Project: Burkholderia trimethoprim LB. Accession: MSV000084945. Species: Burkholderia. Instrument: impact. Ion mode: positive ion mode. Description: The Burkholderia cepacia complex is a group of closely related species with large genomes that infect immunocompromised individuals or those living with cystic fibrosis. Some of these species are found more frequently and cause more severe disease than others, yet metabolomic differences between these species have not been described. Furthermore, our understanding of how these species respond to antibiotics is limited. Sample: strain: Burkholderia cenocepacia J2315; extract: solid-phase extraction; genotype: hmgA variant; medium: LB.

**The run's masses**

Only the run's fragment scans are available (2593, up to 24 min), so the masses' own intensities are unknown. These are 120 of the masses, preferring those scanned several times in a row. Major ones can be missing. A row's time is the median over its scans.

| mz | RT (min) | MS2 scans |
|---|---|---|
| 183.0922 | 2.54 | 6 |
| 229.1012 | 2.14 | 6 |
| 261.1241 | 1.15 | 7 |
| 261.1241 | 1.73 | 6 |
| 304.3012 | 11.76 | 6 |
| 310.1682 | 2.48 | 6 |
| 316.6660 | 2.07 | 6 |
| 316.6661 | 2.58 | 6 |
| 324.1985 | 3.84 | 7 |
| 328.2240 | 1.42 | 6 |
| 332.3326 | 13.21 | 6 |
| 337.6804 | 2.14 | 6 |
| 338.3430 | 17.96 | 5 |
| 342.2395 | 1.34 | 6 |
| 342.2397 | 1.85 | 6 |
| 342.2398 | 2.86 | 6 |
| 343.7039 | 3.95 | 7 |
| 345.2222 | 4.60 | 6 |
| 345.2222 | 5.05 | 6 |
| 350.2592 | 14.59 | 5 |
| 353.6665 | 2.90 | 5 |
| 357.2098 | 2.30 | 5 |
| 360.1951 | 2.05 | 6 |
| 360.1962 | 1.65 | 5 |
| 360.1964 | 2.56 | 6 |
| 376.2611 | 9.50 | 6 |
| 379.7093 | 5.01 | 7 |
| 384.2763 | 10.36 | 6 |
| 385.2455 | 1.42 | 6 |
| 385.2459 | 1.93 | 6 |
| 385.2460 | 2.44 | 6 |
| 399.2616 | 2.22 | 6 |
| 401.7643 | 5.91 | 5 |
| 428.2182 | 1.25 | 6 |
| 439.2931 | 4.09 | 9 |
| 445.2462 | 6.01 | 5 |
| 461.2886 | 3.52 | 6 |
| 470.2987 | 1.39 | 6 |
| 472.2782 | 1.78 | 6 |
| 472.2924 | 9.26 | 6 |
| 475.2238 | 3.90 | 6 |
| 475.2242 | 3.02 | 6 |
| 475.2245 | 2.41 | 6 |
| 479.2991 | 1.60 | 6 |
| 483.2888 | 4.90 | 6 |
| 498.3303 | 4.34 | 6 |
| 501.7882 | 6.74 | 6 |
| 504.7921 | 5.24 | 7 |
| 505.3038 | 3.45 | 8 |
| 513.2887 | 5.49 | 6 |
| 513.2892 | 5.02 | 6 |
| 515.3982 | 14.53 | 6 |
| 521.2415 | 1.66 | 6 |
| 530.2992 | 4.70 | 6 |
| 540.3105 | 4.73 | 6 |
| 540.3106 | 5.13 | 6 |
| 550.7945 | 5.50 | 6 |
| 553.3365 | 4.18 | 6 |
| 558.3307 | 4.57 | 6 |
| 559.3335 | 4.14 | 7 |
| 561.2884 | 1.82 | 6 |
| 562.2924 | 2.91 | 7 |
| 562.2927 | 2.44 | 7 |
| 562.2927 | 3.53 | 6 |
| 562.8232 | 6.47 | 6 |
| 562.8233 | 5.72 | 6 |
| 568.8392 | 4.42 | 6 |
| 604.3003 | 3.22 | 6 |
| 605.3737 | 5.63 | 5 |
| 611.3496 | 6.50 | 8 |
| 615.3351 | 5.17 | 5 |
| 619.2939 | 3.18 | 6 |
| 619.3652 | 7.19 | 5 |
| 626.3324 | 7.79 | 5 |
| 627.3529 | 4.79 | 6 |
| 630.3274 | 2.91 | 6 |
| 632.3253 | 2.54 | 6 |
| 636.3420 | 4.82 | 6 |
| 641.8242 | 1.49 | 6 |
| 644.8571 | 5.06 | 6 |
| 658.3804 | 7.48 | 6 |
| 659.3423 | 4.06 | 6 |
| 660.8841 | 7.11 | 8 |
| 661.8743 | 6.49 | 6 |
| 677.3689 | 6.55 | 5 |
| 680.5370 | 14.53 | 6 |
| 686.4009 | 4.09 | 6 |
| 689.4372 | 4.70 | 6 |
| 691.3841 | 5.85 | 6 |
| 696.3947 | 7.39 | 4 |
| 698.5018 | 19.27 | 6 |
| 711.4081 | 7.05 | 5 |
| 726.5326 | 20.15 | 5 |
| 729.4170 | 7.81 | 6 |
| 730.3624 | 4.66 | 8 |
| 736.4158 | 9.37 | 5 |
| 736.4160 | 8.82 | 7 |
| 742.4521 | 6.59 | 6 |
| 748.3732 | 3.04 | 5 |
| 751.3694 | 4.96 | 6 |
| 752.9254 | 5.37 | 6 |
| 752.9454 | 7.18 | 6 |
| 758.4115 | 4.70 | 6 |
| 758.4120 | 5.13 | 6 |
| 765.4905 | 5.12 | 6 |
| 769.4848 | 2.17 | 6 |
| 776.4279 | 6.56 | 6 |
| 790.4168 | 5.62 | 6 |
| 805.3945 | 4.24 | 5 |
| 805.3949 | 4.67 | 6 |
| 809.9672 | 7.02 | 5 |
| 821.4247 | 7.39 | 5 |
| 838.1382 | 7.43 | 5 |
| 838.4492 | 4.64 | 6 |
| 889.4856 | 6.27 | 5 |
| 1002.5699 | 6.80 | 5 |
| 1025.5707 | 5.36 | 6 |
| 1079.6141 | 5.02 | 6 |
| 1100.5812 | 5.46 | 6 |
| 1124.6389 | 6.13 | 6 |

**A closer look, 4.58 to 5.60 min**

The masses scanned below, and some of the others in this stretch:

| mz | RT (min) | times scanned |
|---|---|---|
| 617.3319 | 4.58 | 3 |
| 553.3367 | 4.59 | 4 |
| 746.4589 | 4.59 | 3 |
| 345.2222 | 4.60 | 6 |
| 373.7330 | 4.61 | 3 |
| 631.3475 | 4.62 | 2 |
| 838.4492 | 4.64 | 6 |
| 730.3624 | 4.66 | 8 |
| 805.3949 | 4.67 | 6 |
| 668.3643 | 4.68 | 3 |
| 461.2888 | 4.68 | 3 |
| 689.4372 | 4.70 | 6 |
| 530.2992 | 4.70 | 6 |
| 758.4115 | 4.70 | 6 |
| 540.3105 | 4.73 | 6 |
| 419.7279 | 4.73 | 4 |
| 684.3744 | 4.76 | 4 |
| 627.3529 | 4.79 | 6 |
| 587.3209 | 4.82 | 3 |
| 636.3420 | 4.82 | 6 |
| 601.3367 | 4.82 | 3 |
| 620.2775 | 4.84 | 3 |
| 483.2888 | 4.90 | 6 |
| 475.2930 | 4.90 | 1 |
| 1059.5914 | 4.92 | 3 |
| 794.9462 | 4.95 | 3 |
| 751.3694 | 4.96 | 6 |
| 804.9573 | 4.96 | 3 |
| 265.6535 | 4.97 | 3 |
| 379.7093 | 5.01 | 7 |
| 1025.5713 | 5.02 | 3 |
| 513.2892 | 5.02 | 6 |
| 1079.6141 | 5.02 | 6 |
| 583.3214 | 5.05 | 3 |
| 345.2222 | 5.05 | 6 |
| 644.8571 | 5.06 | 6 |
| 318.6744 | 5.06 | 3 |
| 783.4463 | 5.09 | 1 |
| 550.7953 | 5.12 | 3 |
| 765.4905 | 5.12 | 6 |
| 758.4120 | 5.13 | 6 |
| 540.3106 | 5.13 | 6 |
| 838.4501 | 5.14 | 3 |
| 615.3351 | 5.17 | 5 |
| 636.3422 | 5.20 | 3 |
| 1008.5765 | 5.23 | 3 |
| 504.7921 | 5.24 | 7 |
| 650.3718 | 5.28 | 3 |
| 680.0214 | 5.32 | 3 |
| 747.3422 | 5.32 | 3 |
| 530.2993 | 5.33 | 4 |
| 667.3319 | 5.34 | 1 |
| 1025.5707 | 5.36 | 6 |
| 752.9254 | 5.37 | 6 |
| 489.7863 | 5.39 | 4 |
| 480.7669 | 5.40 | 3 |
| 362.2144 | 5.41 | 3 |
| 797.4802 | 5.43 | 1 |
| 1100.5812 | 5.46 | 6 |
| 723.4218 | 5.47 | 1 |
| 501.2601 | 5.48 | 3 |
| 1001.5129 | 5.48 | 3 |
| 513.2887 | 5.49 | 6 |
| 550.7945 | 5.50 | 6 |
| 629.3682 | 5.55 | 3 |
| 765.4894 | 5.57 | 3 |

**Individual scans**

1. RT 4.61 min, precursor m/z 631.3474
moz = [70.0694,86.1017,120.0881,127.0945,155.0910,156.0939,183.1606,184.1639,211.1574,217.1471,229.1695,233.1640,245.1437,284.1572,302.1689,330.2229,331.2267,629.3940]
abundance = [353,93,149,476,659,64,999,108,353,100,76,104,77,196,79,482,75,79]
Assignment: Ion formula C31H47N6O8+; adduct and structure open. A better scan would help confirm this.

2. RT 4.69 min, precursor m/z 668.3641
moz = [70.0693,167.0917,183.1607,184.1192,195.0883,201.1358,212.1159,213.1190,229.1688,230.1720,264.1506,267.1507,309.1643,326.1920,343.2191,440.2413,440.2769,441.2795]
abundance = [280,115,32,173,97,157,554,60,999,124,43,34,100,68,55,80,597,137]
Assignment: C30H50N7O10+; most likely C30H49N7O10 as [M+H]+. No structure assigned. (p = 0.87) Likely class: Peptidomimetics. A better scan would help confirm this.

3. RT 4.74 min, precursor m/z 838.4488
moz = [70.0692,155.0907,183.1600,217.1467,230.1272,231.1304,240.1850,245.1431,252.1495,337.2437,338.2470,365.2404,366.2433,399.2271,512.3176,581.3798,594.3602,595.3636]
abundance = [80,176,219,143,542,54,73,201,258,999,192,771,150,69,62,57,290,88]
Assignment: C41H60N9O10+; most likely C41H59N9O10 as [M+H]+. No structure assigned. A better scan would help confirm this. (p = 0.84).
Ranked candidates for C41H59N9O10 [M+H]+:
CCC(C)C(NC(=O)C1CCCN1C(=O)CNC(=O)C1CCCN1C(=O)C(Cc1ccccc1)NC(=O)C1CCCN1)C(=O)N1CCCC1C(=O)NC(CC(N)=O)C(=O)O: 0.35
CC(C)CC(NC(=O)C1CCCN1C(=O)CNC(=O)C1CCCN1C(=O)C(Cc1ccccc1)NC(=O)C1CCCN1)C(=O)N1CCCC1C(=O)NC(CC(N)=O)C(=O)O (in silico): 0.03
none of these: 0.62

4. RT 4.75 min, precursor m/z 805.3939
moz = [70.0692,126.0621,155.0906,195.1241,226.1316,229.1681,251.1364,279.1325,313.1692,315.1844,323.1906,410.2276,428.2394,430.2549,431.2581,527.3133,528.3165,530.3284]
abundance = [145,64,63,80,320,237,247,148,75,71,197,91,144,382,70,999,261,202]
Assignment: C37H57N8O10S+; most likely C37H56N8O10S as [M+H]+. No structure assigned. A better scan would help confirm this. (p = 0.83).
Ranked candidates for C37H56N8O10S [M+H]+:
CSCCC(N)C(=O)NC(Cc1ccccc1)C(=O)N1CCCC1C(=O)N1CCCC1C(=O)NC(CCC(N)=O)C(=O)NC(CO)C(=O)NC(C(=O)O)C(C)C (in silico): 0.15
none of these: 0.85

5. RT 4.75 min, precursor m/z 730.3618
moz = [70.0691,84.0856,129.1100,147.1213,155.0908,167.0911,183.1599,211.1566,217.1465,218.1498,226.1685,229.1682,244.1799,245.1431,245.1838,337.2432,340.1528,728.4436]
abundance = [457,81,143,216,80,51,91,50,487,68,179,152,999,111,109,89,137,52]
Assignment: C35H52N7O8S+; most likely C35H51N7O8S as [M+H]+. No structure assigned. A better scan would help confirm this. (p = 0.80)

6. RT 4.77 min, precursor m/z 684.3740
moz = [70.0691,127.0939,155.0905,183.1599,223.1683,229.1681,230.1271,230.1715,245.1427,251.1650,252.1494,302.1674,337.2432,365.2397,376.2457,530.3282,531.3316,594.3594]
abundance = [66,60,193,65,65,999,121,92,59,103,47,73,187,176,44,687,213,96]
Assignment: C34H50N7O8+; most likely C34H49N7O8 as [M+H]+. No structure assigned. A better scan would help confirm this. (p = 0.81)

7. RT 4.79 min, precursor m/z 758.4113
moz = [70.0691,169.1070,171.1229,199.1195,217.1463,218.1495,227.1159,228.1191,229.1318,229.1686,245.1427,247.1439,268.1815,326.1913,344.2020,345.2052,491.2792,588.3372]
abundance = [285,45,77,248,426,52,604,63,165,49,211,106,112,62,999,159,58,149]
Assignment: C37H56N7O10+; most likely C37H55N7O10 as [M+H]+. No structure assigned. A better scan would help confirm this. (p = 0.74)

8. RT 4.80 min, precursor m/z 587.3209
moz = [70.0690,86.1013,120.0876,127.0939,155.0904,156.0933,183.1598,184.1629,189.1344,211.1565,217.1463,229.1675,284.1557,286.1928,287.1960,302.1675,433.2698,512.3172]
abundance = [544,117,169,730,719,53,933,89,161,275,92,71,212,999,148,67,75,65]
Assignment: C29H43N6O7+; most likely C29H42N6O7 as [M+H]+. No structure assigned. (p = 0.89). Likely class: Polypeptides. A better scan would help confirm this.
Ranked candidates for C29H42N6O7 [M+H]+:
CC(C)CC(NC(=O)C1CCCN1C(=O)C(Cc1ccccc1)NC(=O)C1CCCN1C(=O)CN)C(=O)NCC(=O)O (in silico): 0.14
none of these: 0.86

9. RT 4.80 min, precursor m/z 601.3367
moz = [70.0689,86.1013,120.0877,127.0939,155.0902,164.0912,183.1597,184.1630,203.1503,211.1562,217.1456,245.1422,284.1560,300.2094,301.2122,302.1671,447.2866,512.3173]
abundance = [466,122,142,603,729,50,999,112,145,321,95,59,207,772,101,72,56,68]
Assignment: C30H45N6O7+; most likely C30H44N6O7 as [M+H]+. No structure assigned. A better scan would help confirm this. (p = 0.92).
Ranked candidates for C30H44N6O7 [M+H]+:
CC(C)CC(NC(=O)C1CCCN1C(=O)C(Cc1ccccc1)NC(=O)C1CCCN1C(=O)CN)C(=O)NC(C)C(=O)O (in silico): 0.07
CCC(C)C(NC(=O)C1CCCN1C(=O)C(Cc1ccccc1)NC(=O)C1CCCN1C(=O)CN)C(=O)NC(C)C(=O)O (in silico): 0.03
none of these: 0.90

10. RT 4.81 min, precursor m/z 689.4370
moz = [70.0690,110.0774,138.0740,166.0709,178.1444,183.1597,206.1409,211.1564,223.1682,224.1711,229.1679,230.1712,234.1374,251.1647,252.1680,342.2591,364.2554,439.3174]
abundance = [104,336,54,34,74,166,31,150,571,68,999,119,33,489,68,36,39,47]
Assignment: C34H57N8O7+; most likely C34H56N8O7 as [M+H]+. No structure assigned. A better scan would help confirm this. (p = 0.84).
Ranked candidates for C34H56N8O7 [M+H]+:
CC(C)CC(NC(=O)C1CCCN1C(=O)C(CC(C)C)NC(=O)C1CCCN1C(=O)C(CC(C)C)NC(=O)C(N)Cc1cnc[nH]1)C(=O)O: 0.25
CC(C)CC(N)C(=O)NC(Cc1cnc[nH]1)C(=O)NC(CC(C)C)C(=O)N1CCCC1C(=O)NC(CC(C)C)C(=O)N1CCCC1C(=O)O: 0.03
none of these: 0.72

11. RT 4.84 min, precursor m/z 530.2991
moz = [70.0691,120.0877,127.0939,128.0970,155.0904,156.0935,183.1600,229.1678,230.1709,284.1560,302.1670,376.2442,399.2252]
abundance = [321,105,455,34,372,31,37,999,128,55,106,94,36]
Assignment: Ion formula probably C27H40N5O6+. A better scan would help confirm this.

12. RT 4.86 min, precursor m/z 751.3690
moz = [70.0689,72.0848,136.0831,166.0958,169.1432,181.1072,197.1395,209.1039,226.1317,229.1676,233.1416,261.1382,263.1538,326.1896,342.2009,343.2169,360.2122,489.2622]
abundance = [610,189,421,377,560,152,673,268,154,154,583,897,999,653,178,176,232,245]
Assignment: [M+H]+ of C38H50N6O10; a weak lead is CC(C)C(NC(=O)C1CCCN1C(=O)C(N)Cc1ccc(O)cc1)C(=O)NC(CCC(=O)O)C(=O)N1CCCC1C(=O)NC(Cc1ccccc1)C(=O)O or something close to it. A better scan would help confirm this. (p = 0.64)

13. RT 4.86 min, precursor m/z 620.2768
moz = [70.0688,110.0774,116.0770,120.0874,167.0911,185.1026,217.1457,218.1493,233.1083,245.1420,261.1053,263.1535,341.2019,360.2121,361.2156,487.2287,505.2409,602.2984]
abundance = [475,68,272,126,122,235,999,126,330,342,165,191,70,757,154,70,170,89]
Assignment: C29H42N5O8S+; most likely C29H41N5O8S as [M+H]+. No structure assigned. A better scan would help confirm this. (p = 0.87).
Ranked candidates for C29H41N5O8S [M+H]+:
CSCCC(NC(=O)C(N)CCC(=O)O)C(=O)N1CCCC1C(=O)NC(Cc1ccccc1)C(=O)N1CCCC1C(=O)O (in silico): 0.18
none of these: 0.82

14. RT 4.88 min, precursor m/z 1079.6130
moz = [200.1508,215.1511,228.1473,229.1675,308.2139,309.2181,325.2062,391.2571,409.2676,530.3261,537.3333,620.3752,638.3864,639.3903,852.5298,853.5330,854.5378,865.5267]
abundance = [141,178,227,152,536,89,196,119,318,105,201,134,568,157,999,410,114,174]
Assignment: C49H83N12O15+; most likely C49H82N12O15 as [M+H]+. No structure assigned. A better scan would help confirm this. (p = 0.87).
Ranked candidates for C49H82N12O15 [M+H]+:
CCC(C)C(NC(=O)C(N)CC(N)=O)C(=O)N1CCCC1C(=O)N1CCCC1C(=O)NC(CC(C)C)C(=O)NC(C(=O)NC(CCC(N)=O)C(=O)NC(C(=O)N1CCCC1C(=O)NC(C(=O)O)C(C)C)C(C)O)C(C)O: 0.18
none of these: 0.82

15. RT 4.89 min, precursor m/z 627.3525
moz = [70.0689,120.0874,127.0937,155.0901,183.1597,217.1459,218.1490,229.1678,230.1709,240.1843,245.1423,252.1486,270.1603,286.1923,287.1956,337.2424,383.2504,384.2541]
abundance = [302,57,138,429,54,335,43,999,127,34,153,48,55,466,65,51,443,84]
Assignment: [M+H]+ of C32H46N6O7; a weak lead is Isoleucine, L-prolyl-phenylalanyl-prolylglycyl-prolyl-, CCC(C)C(NC(=O)C1CCCN1C(=O)CNC(=O)C1CCCN1C(=O)C(Cc1ccccc1)NC(=O)C1CCCN1)C(=O)O or something close to it. (p = 0.51). Likely class: Polypeptides. A better scan would help confirm this.
Ranked candidates for C32H46N6O7 [M+H]+:
Isoleucine, L-prolyl-phenylalanyl-prolylglycyl-prolyl-, CCC(C)C(NC(=O)C1CCCN1C(=O)CNC(=O)C1CCCN1C(=O)C(Cc1ccccc1)NC(=O)C1CCCN1)C(=O)O: 0.31
CCC(C)C(NC(=O)C1CCCN1C(=O)CNC(=O)C1CCCN1C(=O)C1CCCN1C(=O)C(N)Cc1ccccc1)C(=O)O (in silico): 0.03
none of these: 0.66

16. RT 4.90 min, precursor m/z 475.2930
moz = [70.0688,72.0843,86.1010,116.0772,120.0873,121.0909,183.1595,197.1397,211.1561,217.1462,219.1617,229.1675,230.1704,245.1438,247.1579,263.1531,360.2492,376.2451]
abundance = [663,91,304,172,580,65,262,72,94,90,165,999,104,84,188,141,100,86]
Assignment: Ion formula C25H39N4O5+; adduct and structure open. A better scan would help confirm this.

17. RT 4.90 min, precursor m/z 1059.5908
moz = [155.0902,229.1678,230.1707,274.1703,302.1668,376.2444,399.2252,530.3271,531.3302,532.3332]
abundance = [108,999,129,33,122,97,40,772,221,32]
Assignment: Ion formula C54H79N10O12+; adduct and structure open. A better scan would help confirm this.

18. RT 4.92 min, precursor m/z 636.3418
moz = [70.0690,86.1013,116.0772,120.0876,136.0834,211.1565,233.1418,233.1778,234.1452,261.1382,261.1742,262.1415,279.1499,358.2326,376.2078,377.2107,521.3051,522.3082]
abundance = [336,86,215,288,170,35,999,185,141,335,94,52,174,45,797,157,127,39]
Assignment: C34H46N5O7+; most likely C34H45N5O7 as [M+H]+. No structure assigned. A better scan would help confirm this. (p = 0.82)

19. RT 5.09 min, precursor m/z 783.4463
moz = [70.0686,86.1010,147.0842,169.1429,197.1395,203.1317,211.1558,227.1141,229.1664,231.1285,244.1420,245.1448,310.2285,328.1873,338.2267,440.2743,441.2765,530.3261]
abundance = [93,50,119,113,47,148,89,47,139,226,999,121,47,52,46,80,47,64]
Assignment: Ion formula probably C36H63N8O9S+. A better scan would help confirm this. (p = 0.72)

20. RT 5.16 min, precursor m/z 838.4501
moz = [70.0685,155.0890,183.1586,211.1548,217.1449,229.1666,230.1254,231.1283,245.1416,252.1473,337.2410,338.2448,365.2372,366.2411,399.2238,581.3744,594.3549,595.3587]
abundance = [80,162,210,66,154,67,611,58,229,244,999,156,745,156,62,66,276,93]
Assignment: C41H60N9O10+; most likely C41H59N9O10 as [M+H]+. No structure assigned. A better scan would help confirm this. (p = 0.79).
Ranked candidates for C41H59N9O10 [M+H]+:
CCC(C)C(NC(=O)C1CCCN1C(=O)CNC(=O)C1CCCN1C(=O)C(Cc1ccccc1)NC(=O)C1CCCN1)C(=O)N1CCCC1C(=O)NC(CC(N)=O)C(=O)O: 0.31
none of these: 0.69

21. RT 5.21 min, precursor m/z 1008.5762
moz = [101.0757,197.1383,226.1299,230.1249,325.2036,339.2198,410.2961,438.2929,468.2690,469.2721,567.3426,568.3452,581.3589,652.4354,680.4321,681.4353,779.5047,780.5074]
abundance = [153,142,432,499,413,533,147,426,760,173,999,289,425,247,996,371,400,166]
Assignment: [M+H]+ of C46H77N11O14; a weak lead is CCC(C)C(NC(=O)C(CCC(=O)O)NC(=O)C(CC(C)C)NC(=O)C(CCC(N)=O)NC(=O)C1CCCN1C(=O)C(N)C(C)C)C(=O)NC(C(=O)N1CCCC1C(=O)NC(CC(N)=O)C(=O)O)C(C)C or something close to it. A better scan would help confirm this. (p = 0.51).
Ranked candidates for C46H77N11O14 [M+H]+:
CCC(C)C(NC(=O)C(CCC(=O)O)NC(=O)C(CC(C)C)NC(=O)C(CCC(N)=O)NC(=O)C1CCCN1C(=O)C(N)C(C)C)C(=O)NC(C(=O)N1CCCC1C(=O)NC(CC(N)=O)C(=O)O)C(C)C: 0.19
none of these: 0.81

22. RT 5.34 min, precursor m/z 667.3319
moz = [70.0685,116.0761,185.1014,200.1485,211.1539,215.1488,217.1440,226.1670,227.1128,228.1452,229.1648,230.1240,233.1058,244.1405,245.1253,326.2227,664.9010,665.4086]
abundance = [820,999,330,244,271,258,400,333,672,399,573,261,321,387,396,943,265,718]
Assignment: Ion formula probably C30H47N6O11+. This spectrum alone may not be enough to confirm it.

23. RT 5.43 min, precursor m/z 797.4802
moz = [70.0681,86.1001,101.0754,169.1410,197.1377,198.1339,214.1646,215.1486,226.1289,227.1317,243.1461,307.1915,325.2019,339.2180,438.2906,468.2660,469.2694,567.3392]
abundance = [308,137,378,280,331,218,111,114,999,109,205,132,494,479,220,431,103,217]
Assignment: C37H65N8O11+; most likely C37H64N8O11 as [M+H]+. No structure assigned. A better scan would help confirm this. (p = 0.76)

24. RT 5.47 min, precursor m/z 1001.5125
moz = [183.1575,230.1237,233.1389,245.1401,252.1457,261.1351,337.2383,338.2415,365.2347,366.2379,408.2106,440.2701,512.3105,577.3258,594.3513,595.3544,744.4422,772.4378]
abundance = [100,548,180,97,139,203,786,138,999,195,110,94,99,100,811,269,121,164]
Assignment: C50H69N10O12+; most likely C50H68N10O12 as [M+H]+. No structure assigned. (p = 0.85). Likely class: Carboxylic acids and derivatives. A better scan would help confirm this.
Ranked candidates for C50H68N10O12 [M+H]+:
CCC(C)C(NC(=O)C1CCCN1C(=O)CNC(=O)C1CCCN1C(=O)C(Cc1ccccc1)NC(=O)C1CCCN1C(=O)C(N)Cc1ccc(O)cc1)C(=O)N1CCCC1C(=O)NC(CC(N)=O)C(=O)O: 0.31
none of these: 0.69

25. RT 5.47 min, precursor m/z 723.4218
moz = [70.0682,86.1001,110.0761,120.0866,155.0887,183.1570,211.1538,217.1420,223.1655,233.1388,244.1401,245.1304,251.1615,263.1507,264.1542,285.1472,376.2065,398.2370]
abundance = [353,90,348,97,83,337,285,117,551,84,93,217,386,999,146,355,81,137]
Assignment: C37H55N8O7+; most likely C37H54N8O7 as [M+H]+. No structure assigned. A better scan would help confirm this. (p = 0.88)

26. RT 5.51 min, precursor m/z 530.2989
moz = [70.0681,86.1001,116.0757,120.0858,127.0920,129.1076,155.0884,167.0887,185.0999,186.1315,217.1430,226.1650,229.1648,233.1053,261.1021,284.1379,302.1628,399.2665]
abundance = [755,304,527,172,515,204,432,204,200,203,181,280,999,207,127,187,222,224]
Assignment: Ion formula C27H40N5O6+; adduct and structure open. A better scan would help confirm this.

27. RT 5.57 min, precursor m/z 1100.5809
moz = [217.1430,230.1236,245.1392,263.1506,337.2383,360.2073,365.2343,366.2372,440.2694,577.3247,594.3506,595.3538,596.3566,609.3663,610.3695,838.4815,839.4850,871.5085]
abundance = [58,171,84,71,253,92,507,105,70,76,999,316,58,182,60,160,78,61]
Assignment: Ion formula C55H78N11O13+; adduct and structure open. A better scan would help confirm this.

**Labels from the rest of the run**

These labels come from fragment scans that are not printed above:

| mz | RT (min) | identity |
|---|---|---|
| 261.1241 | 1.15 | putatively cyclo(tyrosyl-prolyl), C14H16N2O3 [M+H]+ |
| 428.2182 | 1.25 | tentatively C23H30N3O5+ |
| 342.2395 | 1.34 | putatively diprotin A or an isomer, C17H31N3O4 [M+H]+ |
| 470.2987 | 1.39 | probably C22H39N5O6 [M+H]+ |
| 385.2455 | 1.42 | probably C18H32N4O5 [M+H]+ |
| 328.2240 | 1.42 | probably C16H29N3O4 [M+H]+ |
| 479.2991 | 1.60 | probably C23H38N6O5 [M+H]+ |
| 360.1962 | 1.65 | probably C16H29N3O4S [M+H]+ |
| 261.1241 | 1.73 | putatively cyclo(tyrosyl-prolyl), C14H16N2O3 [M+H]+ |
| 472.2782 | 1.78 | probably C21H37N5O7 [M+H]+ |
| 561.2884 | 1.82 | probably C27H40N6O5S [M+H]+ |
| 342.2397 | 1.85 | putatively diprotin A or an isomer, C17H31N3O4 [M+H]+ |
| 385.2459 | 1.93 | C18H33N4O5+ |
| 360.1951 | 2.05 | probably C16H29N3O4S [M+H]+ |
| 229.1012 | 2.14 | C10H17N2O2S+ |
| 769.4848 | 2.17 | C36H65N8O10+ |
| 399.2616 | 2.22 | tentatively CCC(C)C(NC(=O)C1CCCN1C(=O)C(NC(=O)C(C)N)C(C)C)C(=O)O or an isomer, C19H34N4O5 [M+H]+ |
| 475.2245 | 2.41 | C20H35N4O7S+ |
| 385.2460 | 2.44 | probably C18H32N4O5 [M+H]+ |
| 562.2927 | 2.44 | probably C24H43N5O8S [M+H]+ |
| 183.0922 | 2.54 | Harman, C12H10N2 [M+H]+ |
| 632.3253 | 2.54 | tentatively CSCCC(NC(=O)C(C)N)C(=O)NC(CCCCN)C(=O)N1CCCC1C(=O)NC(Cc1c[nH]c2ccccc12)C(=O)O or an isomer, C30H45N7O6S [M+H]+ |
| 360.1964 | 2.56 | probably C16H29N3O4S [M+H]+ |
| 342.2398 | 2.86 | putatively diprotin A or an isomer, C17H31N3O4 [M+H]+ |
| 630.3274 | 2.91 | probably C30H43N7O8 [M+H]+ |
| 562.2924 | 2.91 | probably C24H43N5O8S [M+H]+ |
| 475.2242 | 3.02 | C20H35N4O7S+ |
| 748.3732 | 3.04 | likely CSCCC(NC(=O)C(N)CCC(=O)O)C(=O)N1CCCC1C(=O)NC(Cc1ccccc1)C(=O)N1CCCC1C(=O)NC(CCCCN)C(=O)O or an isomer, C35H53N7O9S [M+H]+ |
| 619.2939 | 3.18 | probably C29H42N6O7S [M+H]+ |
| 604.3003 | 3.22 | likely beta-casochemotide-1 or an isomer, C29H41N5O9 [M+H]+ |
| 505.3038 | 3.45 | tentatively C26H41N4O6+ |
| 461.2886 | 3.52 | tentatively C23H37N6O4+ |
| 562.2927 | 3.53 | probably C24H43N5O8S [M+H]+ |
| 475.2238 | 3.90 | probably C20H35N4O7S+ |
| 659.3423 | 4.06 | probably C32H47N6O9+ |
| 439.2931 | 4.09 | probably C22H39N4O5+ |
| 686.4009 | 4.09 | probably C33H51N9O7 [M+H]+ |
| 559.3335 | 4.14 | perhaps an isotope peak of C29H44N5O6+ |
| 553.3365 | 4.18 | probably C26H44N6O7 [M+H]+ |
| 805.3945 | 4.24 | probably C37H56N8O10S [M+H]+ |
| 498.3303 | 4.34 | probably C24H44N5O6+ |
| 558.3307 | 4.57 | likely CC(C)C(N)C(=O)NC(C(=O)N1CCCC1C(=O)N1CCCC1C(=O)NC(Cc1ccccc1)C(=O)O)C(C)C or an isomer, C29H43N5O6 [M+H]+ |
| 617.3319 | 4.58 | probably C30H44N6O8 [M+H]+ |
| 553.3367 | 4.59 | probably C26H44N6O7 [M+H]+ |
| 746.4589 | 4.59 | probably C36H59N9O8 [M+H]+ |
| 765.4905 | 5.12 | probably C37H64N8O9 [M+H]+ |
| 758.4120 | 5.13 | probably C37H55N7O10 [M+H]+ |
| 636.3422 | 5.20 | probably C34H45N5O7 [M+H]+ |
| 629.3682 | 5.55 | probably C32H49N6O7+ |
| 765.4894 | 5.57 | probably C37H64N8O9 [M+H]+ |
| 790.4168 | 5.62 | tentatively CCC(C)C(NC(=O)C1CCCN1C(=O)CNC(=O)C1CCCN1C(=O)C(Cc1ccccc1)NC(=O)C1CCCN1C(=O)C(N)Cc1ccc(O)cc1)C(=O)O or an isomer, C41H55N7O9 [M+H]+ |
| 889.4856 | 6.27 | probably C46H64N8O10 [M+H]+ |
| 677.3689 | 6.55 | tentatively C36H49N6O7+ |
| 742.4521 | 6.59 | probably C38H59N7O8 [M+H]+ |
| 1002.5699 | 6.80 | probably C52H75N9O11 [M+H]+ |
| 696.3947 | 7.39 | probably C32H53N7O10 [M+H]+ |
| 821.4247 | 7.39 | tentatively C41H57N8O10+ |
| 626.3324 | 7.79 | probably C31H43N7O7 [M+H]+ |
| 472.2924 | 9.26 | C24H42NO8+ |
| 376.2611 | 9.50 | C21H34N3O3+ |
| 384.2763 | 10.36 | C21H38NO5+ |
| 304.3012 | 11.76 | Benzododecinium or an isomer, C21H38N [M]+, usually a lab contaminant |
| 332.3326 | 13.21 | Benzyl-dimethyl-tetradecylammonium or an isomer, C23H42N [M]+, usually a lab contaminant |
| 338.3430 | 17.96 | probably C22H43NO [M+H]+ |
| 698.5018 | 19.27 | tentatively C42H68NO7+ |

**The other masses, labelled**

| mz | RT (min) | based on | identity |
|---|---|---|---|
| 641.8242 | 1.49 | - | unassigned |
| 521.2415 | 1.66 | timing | probably [2M+H]+ of the molecule that gives 261.1241 (putatively cyclo(tyrosyl-prolyl)) |
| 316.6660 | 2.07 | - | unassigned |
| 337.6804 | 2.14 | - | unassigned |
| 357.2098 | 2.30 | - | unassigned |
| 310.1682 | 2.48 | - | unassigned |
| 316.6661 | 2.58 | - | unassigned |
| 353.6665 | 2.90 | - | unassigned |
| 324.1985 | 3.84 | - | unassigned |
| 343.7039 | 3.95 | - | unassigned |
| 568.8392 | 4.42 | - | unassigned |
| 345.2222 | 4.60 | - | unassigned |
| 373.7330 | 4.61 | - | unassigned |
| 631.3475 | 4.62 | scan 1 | probably C31H47N6O8+ |
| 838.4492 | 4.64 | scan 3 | probably C41H59N9O10 [M+H]+ |
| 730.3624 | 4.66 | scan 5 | probably C35H51N7O8S [M+H]+ |
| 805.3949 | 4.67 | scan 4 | probably C37H56N8O10S [M+H]+ |
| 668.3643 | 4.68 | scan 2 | probably C30H49N7O10 [M+H]+ |
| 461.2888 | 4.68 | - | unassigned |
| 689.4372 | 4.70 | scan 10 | probably C34H56N8O7 [M+H]+ |
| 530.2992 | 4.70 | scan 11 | tentatively C27H40N5O6+ |
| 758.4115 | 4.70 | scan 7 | probably C37H55N7O10 [M+H]+ |
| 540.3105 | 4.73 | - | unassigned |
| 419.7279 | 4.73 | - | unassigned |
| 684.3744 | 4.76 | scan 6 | probably C34H49N7O8 [M+H]+ |
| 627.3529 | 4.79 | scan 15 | tentatively Isoleucine, L-prolyl-phenylalanyl-prolylglycyl-prolyl- or an isomer, C32H46N6O7 [M+H]+ |
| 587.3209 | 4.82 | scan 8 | probably C29H42N6O7 [M+H]+ |
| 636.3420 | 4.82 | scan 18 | probably C34H45N5O7 [M+H]+ |
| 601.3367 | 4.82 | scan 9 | probably C30H44N6O7 [M+H]+ |
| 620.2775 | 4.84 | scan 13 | probably C29H41N5O8S [M+H]+ |
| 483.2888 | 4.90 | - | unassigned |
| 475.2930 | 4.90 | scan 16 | probably C25H39N4O5+ |
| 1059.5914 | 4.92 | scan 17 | probably C54H79N10O12+ |
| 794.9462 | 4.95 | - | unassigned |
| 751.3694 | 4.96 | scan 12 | tentatively CC(C)C(NC(=O)C1CCCN1C(=O)C(N)Cc1ccc(O)cc1)C(=O)NC(CCC(=O)O)C(=O)N1CCCC1C(=O)NC(Cc1ccccc1)C(=O)O or an isomer, C38H50N6O10 [M+H]+ |
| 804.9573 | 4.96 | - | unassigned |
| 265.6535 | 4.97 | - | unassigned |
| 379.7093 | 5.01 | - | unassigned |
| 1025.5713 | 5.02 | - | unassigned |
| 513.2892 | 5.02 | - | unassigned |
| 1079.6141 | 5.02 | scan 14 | probably C49H82N12O15 [M+H]+ |
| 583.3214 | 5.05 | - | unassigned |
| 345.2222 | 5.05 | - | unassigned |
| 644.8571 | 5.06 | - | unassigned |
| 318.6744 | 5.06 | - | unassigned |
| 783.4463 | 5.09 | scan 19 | tentatively C36H63N8O9S+ |
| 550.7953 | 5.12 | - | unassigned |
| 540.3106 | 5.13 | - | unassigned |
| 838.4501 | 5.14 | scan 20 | probably C41H59N9O10 [M+H]+ |
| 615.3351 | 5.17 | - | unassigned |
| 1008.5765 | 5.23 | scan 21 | tentatively CCC(C)C(NC(=O)C(CCC(=O)O)NC(=O)C(CC(C)C)NC(=O)C(CCC(N)=O)NC(=O)C1CCCN1C(=O)C(N)C(C)C)C(=O)NC(C(=O)N1CCCC1C(=O)NC(CC(N)=O)C(=O)O)C(C)C or an isomer, C46H77N11O14 [M+H]+ |
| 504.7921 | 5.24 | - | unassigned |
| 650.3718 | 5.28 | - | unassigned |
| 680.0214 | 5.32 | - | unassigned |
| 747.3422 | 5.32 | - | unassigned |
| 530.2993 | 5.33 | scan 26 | probably C27H40N5O6+ |
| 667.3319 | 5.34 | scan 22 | tentatively C30H47N6O11+ |
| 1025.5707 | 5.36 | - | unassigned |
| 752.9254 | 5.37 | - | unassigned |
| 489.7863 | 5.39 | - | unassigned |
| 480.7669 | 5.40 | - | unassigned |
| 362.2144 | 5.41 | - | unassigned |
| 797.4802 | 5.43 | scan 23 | probably C37H64N8O11 [M+H]+ |
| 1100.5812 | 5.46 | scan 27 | probably C55H78N11O13+ |
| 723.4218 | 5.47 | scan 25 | probably C37H54N8O7 [M+H]+ |
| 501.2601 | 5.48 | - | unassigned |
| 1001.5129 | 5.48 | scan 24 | probably C50H68N10O12 [M+H]+ |
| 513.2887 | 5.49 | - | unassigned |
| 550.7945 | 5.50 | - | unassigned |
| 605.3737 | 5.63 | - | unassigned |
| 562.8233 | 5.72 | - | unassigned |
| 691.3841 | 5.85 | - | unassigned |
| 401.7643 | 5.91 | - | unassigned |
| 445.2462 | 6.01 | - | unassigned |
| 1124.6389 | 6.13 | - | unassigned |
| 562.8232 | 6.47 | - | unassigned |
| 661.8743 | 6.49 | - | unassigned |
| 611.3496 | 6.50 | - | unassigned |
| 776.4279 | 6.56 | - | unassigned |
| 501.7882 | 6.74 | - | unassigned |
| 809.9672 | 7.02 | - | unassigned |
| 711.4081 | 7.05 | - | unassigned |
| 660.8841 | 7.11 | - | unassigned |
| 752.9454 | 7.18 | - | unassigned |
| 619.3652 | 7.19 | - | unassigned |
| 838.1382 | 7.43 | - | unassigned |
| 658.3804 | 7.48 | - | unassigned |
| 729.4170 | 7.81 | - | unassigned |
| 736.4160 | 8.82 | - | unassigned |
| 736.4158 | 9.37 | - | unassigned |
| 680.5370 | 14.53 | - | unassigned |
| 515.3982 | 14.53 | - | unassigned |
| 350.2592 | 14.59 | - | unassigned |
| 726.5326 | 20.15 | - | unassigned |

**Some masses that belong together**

- At 1.73 min, 2 masses probably come from one molecule, putatively cyclo(tyrosyl-prolyl) (C14H16N2O3): 261.1241 [M+H]+ and 521.2415 [2M+H]+.